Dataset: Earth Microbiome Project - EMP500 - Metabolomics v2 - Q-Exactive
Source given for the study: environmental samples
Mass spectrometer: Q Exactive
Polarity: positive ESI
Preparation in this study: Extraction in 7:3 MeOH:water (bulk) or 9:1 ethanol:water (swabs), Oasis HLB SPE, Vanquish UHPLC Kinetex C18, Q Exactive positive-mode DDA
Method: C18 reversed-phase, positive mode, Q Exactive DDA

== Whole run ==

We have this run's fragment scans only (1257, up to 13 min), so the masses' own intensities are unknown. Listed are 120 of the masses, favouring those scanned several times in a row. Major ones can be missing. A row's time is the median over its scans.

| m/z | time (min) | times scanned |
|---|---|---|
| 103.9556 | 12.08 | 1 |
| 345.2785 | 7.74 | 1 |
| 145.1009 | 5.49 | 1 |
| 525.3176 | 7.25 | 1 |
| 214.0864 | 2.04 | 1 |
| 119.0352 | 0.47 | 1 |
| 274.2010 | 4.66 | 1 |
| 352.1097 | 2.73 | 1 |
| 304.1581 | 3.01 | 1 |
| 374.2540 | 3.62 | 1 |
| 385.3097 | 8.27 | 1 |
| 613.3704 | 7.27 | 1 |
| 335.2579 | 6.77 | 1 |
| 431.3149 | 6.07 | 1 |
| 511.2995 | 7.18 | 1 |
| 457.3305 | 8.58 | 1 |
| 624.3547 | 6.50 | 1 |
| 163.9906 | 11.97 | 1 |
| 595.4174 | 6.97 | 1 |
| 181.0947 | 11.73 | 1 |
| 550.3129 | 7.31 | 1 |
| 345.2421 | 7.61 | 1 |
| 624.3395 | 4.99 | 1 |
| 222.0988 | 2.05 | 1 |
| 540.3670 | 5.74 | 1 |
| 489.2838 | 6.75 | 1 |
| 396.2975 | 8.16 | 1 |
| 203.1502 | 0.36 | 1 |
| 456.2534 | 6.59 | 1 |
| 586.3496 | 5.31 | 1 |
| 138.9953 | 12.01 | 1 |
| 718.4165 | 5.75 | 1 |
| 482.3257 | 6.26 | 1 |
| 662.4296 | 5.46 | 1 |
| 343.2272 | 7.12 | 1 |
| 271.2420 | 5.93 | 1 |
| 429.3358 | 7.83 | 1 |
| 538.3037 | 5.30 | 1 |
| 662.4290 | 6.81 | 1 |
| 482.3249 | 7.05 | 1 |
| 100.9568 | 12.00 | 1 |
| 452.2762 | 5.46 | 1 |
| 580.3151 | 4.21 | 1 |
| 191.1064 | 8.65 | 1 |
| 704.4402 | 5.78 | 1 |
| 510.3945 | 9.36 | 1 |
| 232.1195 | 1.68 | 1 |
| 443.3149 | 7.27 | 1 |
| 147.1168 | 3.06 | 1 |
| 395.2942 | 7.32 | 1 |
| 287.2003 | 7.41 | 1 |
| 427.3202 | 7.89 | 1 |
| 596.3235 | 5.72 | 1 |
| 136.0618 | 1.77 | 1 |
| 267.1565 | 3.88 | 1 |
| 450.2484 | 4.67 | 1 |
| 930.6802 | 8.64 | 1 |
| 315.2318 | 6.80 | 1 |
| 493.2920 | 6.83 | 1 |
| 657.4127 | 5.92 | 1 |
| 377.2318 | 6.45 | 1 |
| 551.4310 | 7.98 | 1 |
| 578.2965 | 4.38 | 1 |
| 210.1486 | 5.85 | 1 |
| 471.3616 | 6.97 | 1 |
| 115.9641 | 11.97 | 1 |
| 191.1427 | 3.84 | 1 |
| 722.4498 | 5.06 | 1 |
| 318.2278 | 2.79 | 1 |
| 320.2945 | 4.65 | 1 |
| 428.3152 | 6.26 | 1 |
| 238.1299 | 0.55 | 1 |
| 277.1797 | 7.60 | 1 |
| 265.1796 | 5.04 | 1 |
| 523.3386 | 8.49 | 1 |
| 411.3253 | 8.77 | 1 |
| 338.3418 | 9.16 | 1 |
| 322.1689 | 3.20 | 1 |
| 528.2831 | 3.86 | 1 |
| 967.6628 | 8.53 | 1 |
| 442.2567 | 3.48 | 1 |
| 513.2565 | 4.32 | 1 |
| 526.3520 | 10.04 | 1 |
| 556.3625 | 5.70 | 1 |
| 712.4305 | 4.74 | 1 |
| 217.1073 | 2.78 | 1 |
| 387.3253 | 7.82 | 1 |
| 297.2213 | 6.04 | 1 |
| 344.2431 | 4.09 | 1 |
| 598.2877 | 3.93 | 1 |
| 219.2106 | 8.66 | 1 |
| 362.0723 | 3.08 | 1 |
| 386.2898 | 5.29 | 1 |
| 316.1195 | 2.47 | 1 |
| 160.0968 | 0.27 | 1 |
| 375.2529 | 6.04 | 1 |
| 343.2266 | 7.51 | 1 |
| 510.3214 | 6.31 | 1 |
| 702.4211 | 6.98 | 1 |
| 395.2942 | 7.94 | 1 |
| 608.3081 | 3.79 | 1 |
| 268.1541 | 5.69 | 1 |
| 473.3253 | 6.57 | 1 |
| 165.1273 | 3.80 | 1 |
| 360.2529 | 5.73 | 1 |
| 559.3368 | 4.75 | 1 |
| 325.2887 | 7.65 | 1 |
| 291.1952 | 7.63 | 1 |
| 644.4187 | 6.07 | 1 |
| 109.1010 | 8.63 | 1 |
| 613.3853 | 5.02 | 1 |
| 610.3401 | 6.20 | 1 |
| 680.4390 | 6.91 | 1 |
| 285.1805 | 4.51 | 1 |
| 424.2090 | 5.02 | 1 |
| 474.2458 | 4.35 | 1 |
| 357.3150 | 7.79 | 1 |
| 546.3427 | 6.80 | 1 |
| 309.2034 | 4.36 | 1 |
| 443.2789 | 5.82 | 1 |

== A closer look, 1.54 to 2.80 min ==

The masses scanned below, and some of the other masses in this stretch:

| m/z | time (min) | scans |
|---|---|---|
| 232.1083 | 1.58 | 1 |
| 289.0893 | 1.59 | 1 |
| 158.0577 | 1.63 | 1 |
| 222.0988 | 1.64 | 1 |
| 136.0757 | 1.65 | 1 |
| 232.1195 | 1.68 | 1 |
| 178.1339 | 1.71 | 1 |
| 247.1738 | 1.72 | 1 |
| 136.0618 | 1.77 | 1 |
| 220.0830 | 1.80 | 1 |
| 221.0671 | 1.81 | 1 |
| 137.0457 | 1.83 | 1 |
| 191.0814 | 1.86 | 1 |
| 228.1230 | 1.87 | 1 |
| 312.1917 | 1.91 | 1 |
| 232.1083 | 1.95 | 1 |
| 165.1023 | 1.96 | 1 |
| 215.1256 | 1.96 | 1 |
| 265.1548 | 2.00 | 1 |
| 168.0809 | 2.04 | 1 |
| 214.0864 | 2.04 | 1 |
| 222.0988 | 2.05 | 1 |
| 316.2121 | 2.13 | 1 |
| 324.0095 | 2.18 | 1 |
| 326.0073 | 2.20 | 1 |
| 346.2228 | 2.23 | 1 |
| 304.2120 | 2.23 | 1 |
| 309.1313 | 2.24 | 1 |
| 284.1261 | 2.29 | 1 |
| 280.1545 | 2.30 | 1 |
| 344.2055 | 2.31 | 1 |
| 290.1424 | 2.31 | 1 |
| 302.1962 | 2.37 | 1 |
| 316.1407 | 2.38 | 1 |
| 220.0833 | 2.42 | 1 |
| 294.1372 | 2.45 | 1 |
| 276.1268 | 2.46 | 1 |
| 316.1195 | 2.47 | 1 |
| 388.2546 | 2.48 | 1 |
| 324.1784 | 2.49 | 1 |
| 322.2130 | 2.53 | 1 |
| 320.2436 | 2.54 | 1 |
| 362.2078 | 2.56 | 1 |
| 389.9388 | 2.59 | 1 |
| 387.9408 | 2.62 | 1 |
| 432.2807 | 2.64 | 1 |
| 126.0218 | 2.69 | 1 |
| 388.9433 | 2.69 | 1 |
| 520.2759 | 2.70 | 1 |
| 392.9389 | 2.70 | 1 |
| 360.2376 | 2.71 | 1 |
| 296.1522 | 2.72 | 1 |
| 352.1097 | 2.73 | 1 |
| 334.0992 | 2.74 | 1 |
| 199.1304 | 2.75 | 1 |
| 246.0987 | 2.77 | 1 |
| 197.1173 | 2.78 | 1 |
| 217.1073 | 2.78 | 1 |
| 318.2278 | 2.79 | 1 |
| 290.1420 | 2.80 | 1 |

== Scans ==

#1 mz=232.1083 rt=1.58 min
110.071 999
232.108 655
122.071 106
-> Ion C12H14N3O2+, likely [M+H]+ of C12H13N3O2; structure open. Likely class: Benzodioxoles.
Peak assignments: 110.071 = C5H8N3+ | 122.071 = C6H8N3+ | 232.108 = C12H14N3O2+ (precursor)
Structure candidates for C12H13N3O2 [M+H]+, most likely first: Preclathridine A, Cn1cc(Cc2ccc3c(c2)OCO3)nc1N, p=0.21 | 4-(1,3-benzodioxol-5-ylmethyl)-5-methyl-1H-imidazol-2-amine, Cc1[nH]c(N)nc1Cc1ccc2c(c1)OCO2, p=0.21 | something else, p=0.58

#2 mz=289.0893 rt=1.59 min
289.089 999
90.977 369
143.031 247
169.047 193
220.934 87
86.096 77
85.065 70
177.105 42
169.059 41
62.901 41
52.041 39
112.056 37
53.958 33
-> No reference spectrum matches. Formula: undetermined. Losses from the precursor: C6H10O4 to 143.031. Low-mass fragments fit 86.096 C5H12N+, 85.065 C5H9O+.

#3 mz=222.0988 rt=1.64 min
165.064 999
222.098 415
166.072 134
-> Tentatively Isosepiapterin, CCC(=O)C1=Nc2c([nH]c(N)nc2=O)NC1 (C9H11N5O2, [M+H]+).
Peak assignments: 165.064 = C6H7N5O+• | 166.072 = C6H8N5O+ loss of C3H4O | 222.098 = C9H12N5O2+ (precursor)
Structure candidates, most likely first: Isosepiapterin, CCC(=O)C1=Nc2c([nH]c(N)nc2=O)NC1 as [M+H]+, p=0.54 | Dihydrobiopterin, CC(O)C(O)C1=Nc2c([nH]c(N)nc2=O)NC1 as [M+H-H2O]+, p=0.03 | something else, p=0.43

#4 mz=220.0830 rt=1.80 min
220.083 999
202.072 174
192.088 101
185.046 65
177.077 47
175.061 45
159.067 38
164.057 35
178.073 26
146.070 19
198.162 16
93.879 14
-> [M+H]+ of C9H9N5O2; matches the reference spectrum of CCC(=O)c1cnc2[nH]c(N)nc(=O)c2n1.
Peak assignments: 159.067 = C8H7N4+ loss of CH3NO2 | 164.057 = C6H6N5O+ from *c1cnc2[nH]c(N)nc(=O)c2n1 | 175.061 = C8H7N4O+ loss of CH3NO | 177.077 = C8H9N4O+ loss of HNCO | 178.073 = C7H8N5O+ loss of C2H2O | 185.046 = C9H5N4O+ loss of H2O + NH3 | 192.088 = C8H10N5O+ loss of CO | 202.072 = C9H8N5O+ loss of H2O | 220.083 = C9H10N5O2+ (precursor)

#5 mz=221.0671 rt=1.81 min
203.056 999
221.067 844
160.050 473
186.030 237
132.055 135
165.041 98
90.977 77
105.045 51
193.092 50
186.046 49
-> Level 2: 6-propionylpteridine-2,4(1H,3H)-dione | C9H8N4O3 | [M+H]+ | CCC(=O)c1cnc2[nH]c(=O)[nH]c(=O)c2n1.
Peak assignments: 105.045 = C6H5N2+ | 132.055 = C7H6N3+ loss of C2H3NO3 | 160.050 = C8H6N3O+ loss of CH3NO2 | 165.041 = C6H5N4O2+ from *c1cnc2[nH]c(=O)[nH]c(=O)c2n1 | 203.056 = C9H7N4O2+ loss of H2O | 221.067 = C9H9N4O3+ (precursor)

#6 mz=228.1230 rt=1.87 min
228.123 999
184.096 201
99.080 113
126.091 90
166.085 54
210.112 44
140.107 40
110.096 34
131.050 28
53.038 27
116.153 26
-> Ion formula C11H18NO4+; adduct and structure open.
Peak assignments: 53.038 = C4H5+ | 99.080 = C6H11O+ | 110.096 = C7H12N+ | 126.091 = C7H12NO+ | 131.050 = C9H7O+ | 140.107 = C8H14NO+ loss of C3H4O3 | 166.085 = C9H12NO2+ loss of C2H6O2 | 184.096 = C9H14NO3+ loss of C2H4O | 210.112 = C11H16NO3+ loss of H2O | 228.123 = C11H18NO4+ (precursor)

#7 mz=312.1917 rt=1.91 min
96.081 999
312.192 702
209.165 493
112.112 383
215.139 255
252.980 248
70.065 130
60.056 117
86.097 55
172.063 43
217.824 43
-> Best ion formula, uncertain: C15H26N3O4+. Another ion of the same compound would help confirm this.
Peak assignments: 70.065 = C4H8N+ | 86.097 = C5H12N+ | 96.081 = C6H10N+ | 112.112 = C7H14N+ | 209.165 = C12H21N2O+ | 215.139 = C10H19N2O3+ loss of C5H7NO | 312.192 = C15H26N3O4+ (precursor)

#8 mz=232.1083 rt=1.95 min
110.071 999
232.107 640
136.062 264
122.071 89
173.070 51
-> Ion C12H14N3O2+, likely [M+H]+ of C12H13N3O2; structure open.
Peak assignments: 110.071 = C5H8N3+ | 122.071 = C6H8N3+ | 173.070 = C10H9N2O+ loss of C2H5NO | 232.107 = C12H14N3O2+ (precursor)
Structure candidates for C12H13N3O2 [M+H]+, most likely first: Preclathridine A, Cn1cc(Cc2ccc3c(c2)OCO3)nc1N, p=0.21 | 4-(1,3-benzodioxol-5-ylmethyl)-5-methyl-1H-imidazol-2-amine, Cc1[nH]c(N)nc1Cc1ccc2c(c1)OCO2, p=0.21 | something else, p=0.58

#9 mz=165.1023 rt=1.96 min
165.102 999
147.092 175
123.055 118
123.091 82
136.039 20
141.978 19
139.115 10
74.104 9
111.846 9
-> Ion C9H13N2O+, likely [M+H]+ of C9H12N2O; structure open.
Peak assignments: 123.055 = C6H7N2O+ loss of C3H6 | 123.091 = C7H11N2+ loss of C2H2O | 147.092 = C9H11N2+ loss of H2O | 165.102 = C9H13N2O+ (precursor)

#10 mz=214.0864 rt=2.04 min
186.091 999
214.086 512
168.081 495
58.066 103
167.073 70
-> Ion C13H12NO2+, likely [M+H]+ of C13H11NO2; structure open. Likely class: Pyridines and derivatives.
Peak assignments: 168.081 = C12H10N+ loss of CH2O2 | 186.091 = C12H12NO+ loss of CO | 214.086 = C13H12NO2+ (precursor)

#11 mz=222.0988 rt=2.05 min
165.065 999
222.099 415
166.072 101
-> Ion C9H12N5O2+, likely [M+H]+ of C9H11N5O2; structure open.
Peak assignments: 165.065 = C6H7N5O+• | 166.072 = C6H8N5O+ loss of C3H4O | 222.099 = C9H12N5O2+ (precursor)

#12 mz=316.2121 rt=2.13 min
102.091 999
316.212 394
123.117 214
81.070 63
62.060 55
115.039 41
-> Ion C16H30NO5+, likely [M+H]+ of C16H29NO5; structure open.
Peak assignments: 62.060 = C2H8NO+ | 81.070 = C6H9+ | 102.091 = C5H12NO+ | 115.039 = C5H7O3+ | 316.212 = C16H30NO5+ (precursor)
Structure candidates for C16H29NO5 [M+H]+, most likely first: COC(=O)CCC(=O)OCCN1C(C)(C)CC(O)CC1(C)C, p=0.11 | CC1(C)CC(OC(=O)CCCC(=O)O)CC(C)(C)N1CCO (in silico), p=0.03 | COC(=O)CCC(=O)OC1CC(C)(C)N(CCO)C(C)(C)C1 (in silico), p=0.03 | something else, p=0.83

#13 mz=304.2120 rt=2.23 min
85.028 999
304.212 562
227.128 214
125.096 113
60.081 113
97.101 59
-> [M+H]+ of CAR 8:0;O, C15H29NO5 (rule-based lipid annotation).
Peak assignments: 60.081 = C3H10N+ | 85.028 = C4H5O2+ | 97.101 = C7H13+ | 125.096 = C8H13O+ | 227.128 = C12H19O4+ | 304.212 = C15H30NO5+ (precursor)

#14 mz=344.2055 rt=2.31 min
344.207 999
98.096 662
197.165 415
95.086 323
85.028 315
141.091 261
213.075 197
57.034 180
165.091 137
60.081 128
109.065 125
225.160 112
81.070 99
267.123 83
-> Fragments are those of a acylcarnitine. Mass fits CAR 10:2;O2, C17H29NO6, as [M+H]+.
Peak assignments: 57.034 = C3H5O+ | 60.081 = C3H10N+ | 81.070 = C6H9+ | 85.028 = C4H5O2+ | 95.086 = C7H11+ | 98.096 = C6H12N+ | 109.065 = C7H9O+ | 141.091 = C8H13O2+ | 165.091 = C10H13O2+ | 213.075 = C10H13O5+ | 267.123 = C14H19O5+ | 344.207 = C17H30NO6+ (precursor)

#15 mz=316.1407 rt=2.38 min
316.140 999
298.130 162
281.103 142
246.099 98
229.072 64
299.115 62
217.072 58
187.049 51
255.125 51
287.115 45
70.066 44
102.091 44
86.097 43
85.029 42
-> Best ion formula, uncertain: C15H18N5O3+.
Peak assignments: 70.066 = C4H8N+ | 85.029 = C4H5O2+ | 86.097 = C5H12N+ | 102.091 = C5H12NO+ | 187.049 = C10H7N2O2+ | 217.072 = C10H9N4O2+ loss of C5H9NO | 229.072 = C11H9N4O2+ loss of C4H9NO | 246.099 = C11H12N5O2+ loss of C4H6O | 255.125 = C14H15N4O+ loss of CH3NO2 | 281.103 = C15H13N4O2+ loss of H2O + NH3 | 298.130 = C15H16N5O2+ loss of H2O | 316.140 = C15H18N5O3+ (precursor)

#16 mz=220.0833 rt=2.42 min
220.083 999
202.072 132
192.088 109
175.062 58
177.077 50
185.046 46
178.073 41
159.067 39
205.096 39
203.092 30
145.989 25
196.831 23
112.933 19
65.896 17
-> Best ion formula, uncertain: C9H10N5O2+. The call may need more than this one scan.
Peak assignments: 159.067 = C8H7N4+ loss of CH3NO2 | 177.077 = C8H9N4O+ loss of HNCO | 178.073 = C7H8N5O+ loss of C2H2O | 185.046 = C9H5N4O+ loss of H2O + NH3 | 192.088 = C8H10N5O+ loss of CO | 202.072 = C9H8N5O+ loss of H2O | 220.083 = C9H10N5O2+ (precursor)
Structure candidates for C9H9N5O2 [M+H]+, most likely first: 2-amino-6-propanoyl-3H-pteridin-4-one, CCC(=O)c1cnc2nc(N)[nH]c(=O)c2n1, p=0.34 | Nc1nc2n[nH]c(CC#CCO)c2c(=O)[nH]1, p=0.05 | something else, p=0.61

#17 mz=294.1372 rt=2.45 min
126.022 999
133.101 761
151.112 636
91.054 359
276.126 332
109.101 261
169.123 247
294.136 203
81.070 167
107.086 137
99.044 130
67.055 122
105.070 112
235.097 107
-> Tentatively the lipid FA 10:1;O amide of taurine (C12H23NO5S, [M+H]+).
Peak assignments: 67.055 = C5H7+ | 81.070 = C6H9+ | 91.054 = C7H7+ | 99.044 = C5H7O2+ | 105.070 = C8H9+ | 107.086 = C8H11+ | 109.101 = C8H13+ | 126.022 = C2H8NO3S+ | 151.112 = C10H15O+ | 169.123 = C10H17O2+ | 276.126 = C12H22NO4S+ loss of H2O | 294.136 = C12H24NO5S+ (precursor)

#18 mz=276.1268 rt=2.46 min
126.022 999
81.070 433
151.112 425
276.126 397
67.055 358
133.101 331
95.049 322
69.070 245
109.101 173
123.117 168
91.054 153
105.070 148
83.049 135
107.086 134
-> Appears at about the same time as scan 17, and together they fit one molecule, C12H23NO5S, as [M+H]+ there and [M+H-H2O]+ here. That would make the ion C12H22NO4S+.
Peak assignments: 67.055 = C5H7+ | 69.070 = C5H9+ | 81.070 = C6H9+ | 83.049 = C5H7O+ | 91.054 = C7H7+ | 95.049 = C6H7O+ | 105.070 = C8H9+ | 107.086 = C8H11+ | 109.101 = C8H13+ | 126.022 = C2H8NO3S+ | 151.112 = C10H15O+ | 276.126 = C12H22NO4S+ (precursor)

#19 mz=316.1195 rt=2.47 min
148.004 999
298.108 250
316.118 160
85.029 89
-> Comes out with scan 17, and together they fit one molecule, C12H23NO5S, as [M+H]+ there and [M+Na]+ here. That would make the ion C12H23NNaO5S+.
Peak assignments: 85.029 = C4H5O2+ | 148.004 = C2H7NNaO3S+ | 298.108 = C12H21NNaO4S+ loss of H2O | 316.118 = C12H23NNaO5S+ (precursor)

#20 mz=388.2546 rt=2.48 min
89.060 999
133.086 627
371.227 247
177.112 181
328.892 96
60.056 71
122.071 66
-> [M+NH4]+ of C16H34O9, probably Octaethylene glycol, OCCOCCOCCOCCOCCOCCOCCOCCO.
Peak assignments: 89.060 = C4H9O2+ from *CCOCCO | 177.112 = C8H17O4+ from *CCOCCOCCOCCO | 371.227 = C16H35O9+ loss of NH3
Structure candidates for C16H34O9 [M+NH4]+, most likely first: Octaethylene glycol, OCCOCCOCCOCCOCCOCCOCCOCCO, p=0.89 | something else, p=0.11

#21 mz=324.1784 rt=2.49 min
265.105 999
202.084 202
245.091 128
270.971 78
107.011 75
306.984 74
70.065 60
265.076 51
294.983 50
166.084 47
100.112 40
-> Ion formula C15H27NNaO5+; adduct and structure open. Another ion of the same compound would help confirm this.
Peak assignments: 70.065 = C4H8N+ | 100.112 = C6H14N+ | 107.011 = C4H4NaO2+ | 166.084 = C7H13NNaO2+ | 265.105 = C12H18NaO5+ loss of C3H9N

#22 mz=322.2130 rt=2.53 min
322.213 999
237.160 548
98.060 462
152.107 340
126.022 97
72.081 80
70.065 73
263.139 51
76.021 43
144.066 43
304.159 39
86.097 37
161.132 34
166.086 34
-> Ion C17H28N3O3+, likely [M+H]+ of C17H27N3O3; structure open.
Peak assignments: 70.065 = C4H8N+ | 72.081 = C4H10N+ | 86.097 = C5H12N+ | 98.060 = C5H8NO+ | 144.066 = C6H10NO3+ | 152.107 = C9H14NO+ | 161.132 = C12H17+ | 166.086 = C9H12NO2+ | 237.160 = C13H21N2O2+ loss of C4H7NO | 263.139 = C14H19N2O3+ loss of C3H9N | 322.213 = C17H28N3O3+ (precursor)

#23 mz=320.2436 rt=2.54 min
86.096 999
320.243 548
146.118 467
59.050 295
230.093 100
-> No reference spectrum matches. Formula candidates: C16H34NO5+ 0.53. Low-mass fragments fit 146.118 C7H16NO2+, 86.096 C5H12N+, 59.050 C3H7O+.

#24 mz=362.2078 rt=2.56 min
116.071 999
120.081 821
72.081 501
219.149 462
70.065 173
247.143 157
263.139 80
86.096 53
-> Tentatively Val-Phe-Pro, CC(C)C(N)C(=O)NC(Cc1ccccc1)C(=O)N1CCCC1C(=O)O or a related isomer (C19H27N3O4, [M+H]+).
Peak assignments: 70.065 = C4H8N+ | 72.081 = C4H10N+ | 86.096 = C5H12N+ | 116.071 = C5H10NO2+ | 120.081 = C8H10N+ | 219.149 = C13H19N2O+ | 247.143 = C14H19N2O2+ | 263.139 = C14H19N2O3+ loss of C5H9NO
Structure candidates for C19H27N3O4 [M+H]+, most likely first: Val-Phe-Pro, CC(C)C(N)C(=O)NC(Cc1ccccc1)C(=O)N1CCCC1C(=O)O, p=0.43 | something else, p=0.57

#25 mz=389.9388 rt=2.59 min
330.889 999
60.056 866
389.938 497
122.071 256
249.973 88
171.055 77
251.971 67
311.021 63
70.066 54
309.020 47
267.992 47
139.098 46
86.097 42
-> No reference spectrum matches. Formula: undetermined. Low-mass fragments fit 122.071 C6H8N3+, 70.066 C4H8N+.

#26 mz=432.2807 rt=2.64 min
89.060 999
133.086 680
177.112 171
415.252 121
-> [M+NH4]+ of C18H38O10, probably Nonaethylene glycol, OCCOCCOCCOCCOCCOCCOCCOCCOCCO.
Peak assignments: 89.060 = C4H9O2+ from *CCOCCO | 177.112 = C8H17O4+ from *CCOCCOCCOCCO | 415.252 = C18H39O10+ loss of NH3
Structure candidates for C18H38O10 [M+NH4]+, most likely first: Nonaethylene glycol, OCCOCCOCCOCCOCCOCCOCCOCCOCCO, p=0.87 | something else, p=0.13

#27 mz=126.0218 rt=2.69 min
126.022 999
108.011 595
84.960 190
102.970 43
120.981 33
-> Tentatively Taurine, NCCS(=O)(=O)O (C2H7NO3S, [M+H]+).
Peak assignments: 108.011 = C2H6NO2S+ loss of H2O | 126.022 = C2H8NO3S+ (precursor)
Structure candidates for C2H7NO3S [M+H]+, most likely first: Taurine, NCCS(=O)(=O)O, p=0.67 | something else, p=0.33

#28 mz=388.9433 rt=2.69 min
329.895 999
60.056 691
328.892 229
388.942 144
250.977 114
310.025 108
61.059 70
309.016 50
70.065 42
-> Ion formula C11H12Br2N5O+; adduct and structure open. What was isolated is the M+1 isotope of that ion.

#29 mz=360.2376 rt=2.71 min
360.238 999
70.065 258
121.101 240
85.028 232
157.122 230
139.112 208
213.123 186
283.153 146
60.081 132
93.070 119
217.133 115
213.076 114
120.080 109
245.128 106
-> Best ion formula, uncertain: C18H34NO6+.
Peak assignments: 60.081 = C3H10N+ | 70.065 = C4H8N+ | 85.028 = C4H5O2+ | 93.070 = C7H9+ | 120.080 = C8H10N+ | 139.112 = C9H15O+ | 157.122 = C9H17O2+ | 283.153 = C15H23O5+ | 360.238 = C18H34NO6+ (precursor)
Structure candidates for C18H34NO6 [M]+, most likely first: CCOC(=O)CCCCCCCC(=O)OC(CC(=O)O)C[N+](C)(C)C, p=0.14 | something else, p=0.86

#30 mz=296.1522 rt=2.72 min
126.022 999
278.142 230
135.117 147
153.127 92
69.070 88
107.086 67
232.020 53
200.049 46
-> Ion C12H26NO5S+, likely [M+H]+ of C12H25NO5S; structure open.
Peak assignments: 69.070 = C5H9+ | 107.086 = C8H11+ | 126.022 = C2H8NO3S+ | 153.127 = C10H17O+ | 278.142 = C12H24NO4S+ loss of H2O

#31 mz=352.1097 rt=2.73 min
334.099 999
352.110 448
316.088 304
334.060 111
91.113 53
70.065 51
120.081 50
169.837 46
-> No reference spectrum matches. Formula candidates: C20H19NO3P+ 0.51; C21H19ClNO2+ 0.47. If right, neutral C20H18NO3P, [M+H]+. Assuming C20H19NO3P+: assigned ions: 120.081 C8H10N+, 70.065 C4H8N+. Losses from the precursor: H2O to 334.099, 2 H2O to 316.088.

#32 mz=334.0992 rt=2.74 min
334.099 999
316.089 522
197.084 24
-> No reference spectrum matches. Formula candidates: C16H14F2N3O3+ 0.12. Losses from the precursor: H2O to 316.089.

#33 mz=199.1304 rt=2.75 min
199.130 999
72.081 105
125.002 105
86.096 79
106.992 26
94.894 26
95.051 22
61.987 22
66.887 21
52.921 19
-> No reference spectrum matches. Formula: undetermined.

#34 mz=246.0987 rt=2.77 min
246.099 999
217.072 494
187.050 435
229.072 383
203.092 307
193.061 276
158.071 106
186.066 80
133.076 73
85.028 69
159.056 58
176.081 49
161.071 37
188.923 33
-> Tentatively N=C1NC(=O)C(=C2CCNC(=O)c3[nH]ccc32)N1 (C11H11N5O2, [M+H]+).
Peak assignments: 85.028 = C4H5O2+ | 133.076 = C8H9N2+ | 158.071 = C9H8N3+ loss of C2H4N2O2 | 159.056 = C9H7N2O+ loss of C2H5N3O | 161.071 = C9H9N2O+ loss of C2H3N3O | 176.081 = C9H10N3O+ loss of C2H2N2O | 186.066 = C10H8N3O+ loss of CH4N2O | 187.050 = C10H7N2O2+ loss of CH5N3 | 203.092 = C10H11N4O+ loss of HNCO | 217.072 = C10H9N4O2+ loss of CH3N | 229.072 = C11H9N4O2+ loss of NH3 | 246.099 = C11H12N5O2+ (precursor)
Structure candidates for C11H11N5O2 [M+H]+, most likely first: N=C1NC(=O)C(=C2CCNC(=O)c3[nH]ccc32)N1, p=0.59 | NC1=NC(=C2CNC(=O)c3[nH]ccc3C2)C(=O)N1, p=0.06 | something else, p=0.35

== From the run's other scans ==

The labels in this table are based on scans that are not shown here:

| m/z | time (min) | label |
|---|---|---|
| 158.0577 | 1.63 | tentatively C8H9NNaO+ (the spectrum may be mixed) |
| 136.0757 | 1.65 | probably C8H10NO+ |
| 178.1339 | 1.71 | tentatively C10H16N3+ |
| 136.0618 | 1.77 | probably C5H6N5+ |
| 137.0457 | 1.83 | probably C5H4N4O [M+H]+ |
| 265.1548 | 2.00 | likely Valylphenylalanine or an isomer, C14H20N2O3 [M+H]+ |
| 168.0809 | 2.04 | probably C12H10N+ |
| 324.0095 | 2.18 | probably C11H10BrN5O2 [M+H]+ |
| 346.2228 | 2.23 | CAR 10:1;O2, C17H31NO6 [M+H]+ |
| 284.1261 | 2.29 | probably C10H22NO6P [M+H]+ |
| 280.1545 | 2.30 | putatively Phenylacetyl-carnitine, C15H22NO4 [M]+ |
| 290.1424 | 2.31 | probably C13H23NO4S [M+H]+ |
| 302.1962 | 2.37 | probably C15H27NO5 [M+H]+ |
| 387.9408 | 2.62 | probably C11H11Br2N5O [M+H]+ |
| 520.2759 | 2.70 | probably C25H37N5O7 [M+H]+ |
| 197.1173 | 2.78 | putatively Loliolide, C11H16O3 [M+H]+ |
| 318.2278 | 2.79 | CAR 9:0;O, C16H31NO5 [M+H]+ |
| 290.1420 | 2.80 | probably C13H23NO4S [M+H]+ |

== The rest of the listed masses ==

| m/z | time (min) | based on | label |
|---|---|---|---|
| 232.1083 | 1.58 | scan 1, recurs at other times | probably C12H13N3O2 [M+H]+ (perhaps background, or a peak's tail) |
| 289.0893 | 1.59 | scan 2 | unassigned |
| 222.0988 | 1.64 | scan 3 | tentatively Isosepiapterin, C9H11N5O2 [M+H]+ |
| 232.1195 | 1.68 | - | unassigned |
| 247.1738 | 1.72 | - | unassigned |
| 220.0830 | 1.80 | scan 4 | putatively CCC(=O)c1cnc2[nH]c(N)nc(=O)c2n1, C9H9N5O2 [M+H]+ |
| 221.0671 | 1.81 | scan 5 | putatively 6-propionylpteridine-2,4(1H,3H)-dione, C9H8N4O3 [M+H]+ |
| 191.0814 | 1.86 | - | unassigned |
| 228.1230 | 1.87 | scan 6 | C11H18NO4+ |
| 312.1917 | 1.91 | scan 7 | tentatively C15H26N3O4+ |
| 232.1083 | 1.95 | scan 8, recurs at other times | probably C12H13N3O2 [M+H]+ (perhaps background, or a peak's tail) |
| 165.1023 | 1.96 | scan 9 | probably C9H12N2O [M+H]+ |
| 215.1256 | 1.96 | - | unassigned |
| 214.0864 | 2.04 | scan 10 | probably C13H11NO2 [M+H]+ |
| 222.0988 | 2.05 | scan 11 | probably C9H11N5O2 [M+H]+ |
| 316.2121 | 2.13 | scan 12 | probably C16H29NO5 [M+H]+ |
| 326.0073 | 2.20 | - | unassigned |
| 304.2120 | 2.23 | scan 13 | CAR 8:0;O, C15H29NO5 [M+H]+ |
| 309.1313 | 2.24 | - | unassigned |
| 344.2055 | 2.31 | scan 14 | CAR 10:2;O2, C17H29NO6 [M+H]+ |
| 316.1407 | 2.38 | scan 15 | tentatively C15H18N5O3+ |
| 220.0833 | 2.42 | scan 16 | tentatively C9H10N5O2+ |
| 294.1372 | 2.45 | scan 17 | tentatively FA 10:1;O amide of taurine, C12H23NO5S [M+H]+ |
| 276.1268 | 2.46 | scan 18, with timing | probably [M+H-H2O]+ of the molecule that gives 294.1372 (tentatively FA 10:1;O amide of taurine) |
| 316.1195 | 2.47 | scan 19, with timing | probably [M+Na]+ of the molecule that gives 294.1372 (tentatively FA 10:1;O amide of taurine) |
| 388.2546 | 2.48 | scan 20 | likely Octaethylene glycol, C16H34O9 [M+NH4]+, usually a lab contaminant |
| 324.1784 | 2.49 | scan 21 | probably C15H27NNaO5+ |
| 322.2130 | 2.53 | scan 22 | probably C17H27N3O3 [M+H]+ |
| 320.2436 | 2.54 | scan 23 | unassigned |
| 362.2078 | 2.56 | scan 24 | tentatively Val-Phe-Pro or an isomer, C19H27N3O4 [M+H]+ |
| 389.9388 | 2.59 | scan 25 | unassigned |
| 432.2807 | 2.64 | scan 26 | likely Nonaethylene glycol, C18H38O10 [M+NH4]+, usually a lab contaminant |
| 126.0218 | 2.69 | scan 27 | tentatively Taurine, C2H7NO3S [M+H]+ |
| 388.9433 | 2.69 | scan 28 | perhaps an isotope peak of C11H12Br2N5O+ |
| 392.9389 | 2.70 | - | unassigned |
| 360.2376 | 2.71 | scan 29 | tentatively C18H34NO6+ |
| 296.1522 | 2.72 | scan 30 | probably C12H25NO5S [M+H]+ |
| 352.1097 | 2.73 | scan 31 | unassigned |
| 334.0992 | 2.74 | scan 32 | unassigned |
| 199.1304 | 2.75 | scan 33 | unassigned |
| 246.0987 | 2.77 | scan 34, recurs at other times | tentatively N=C1NC(=O)C(=C2CCNC(=O)c3[nH]ccc32)N1, C11H11N5O2 [M+H]+ (perhaps background, or a peak's tail) |
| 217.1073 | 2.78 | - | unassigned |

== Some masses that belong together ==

- At 2.45 min, 3 masses probably come from one molecule, tentatively FA 10:1;O amide of taurine (C12H23NO5S): 294.1372 [M+H]+, 316.1195 [M+Na]+ and 276.1268 [M+H-H2O]+.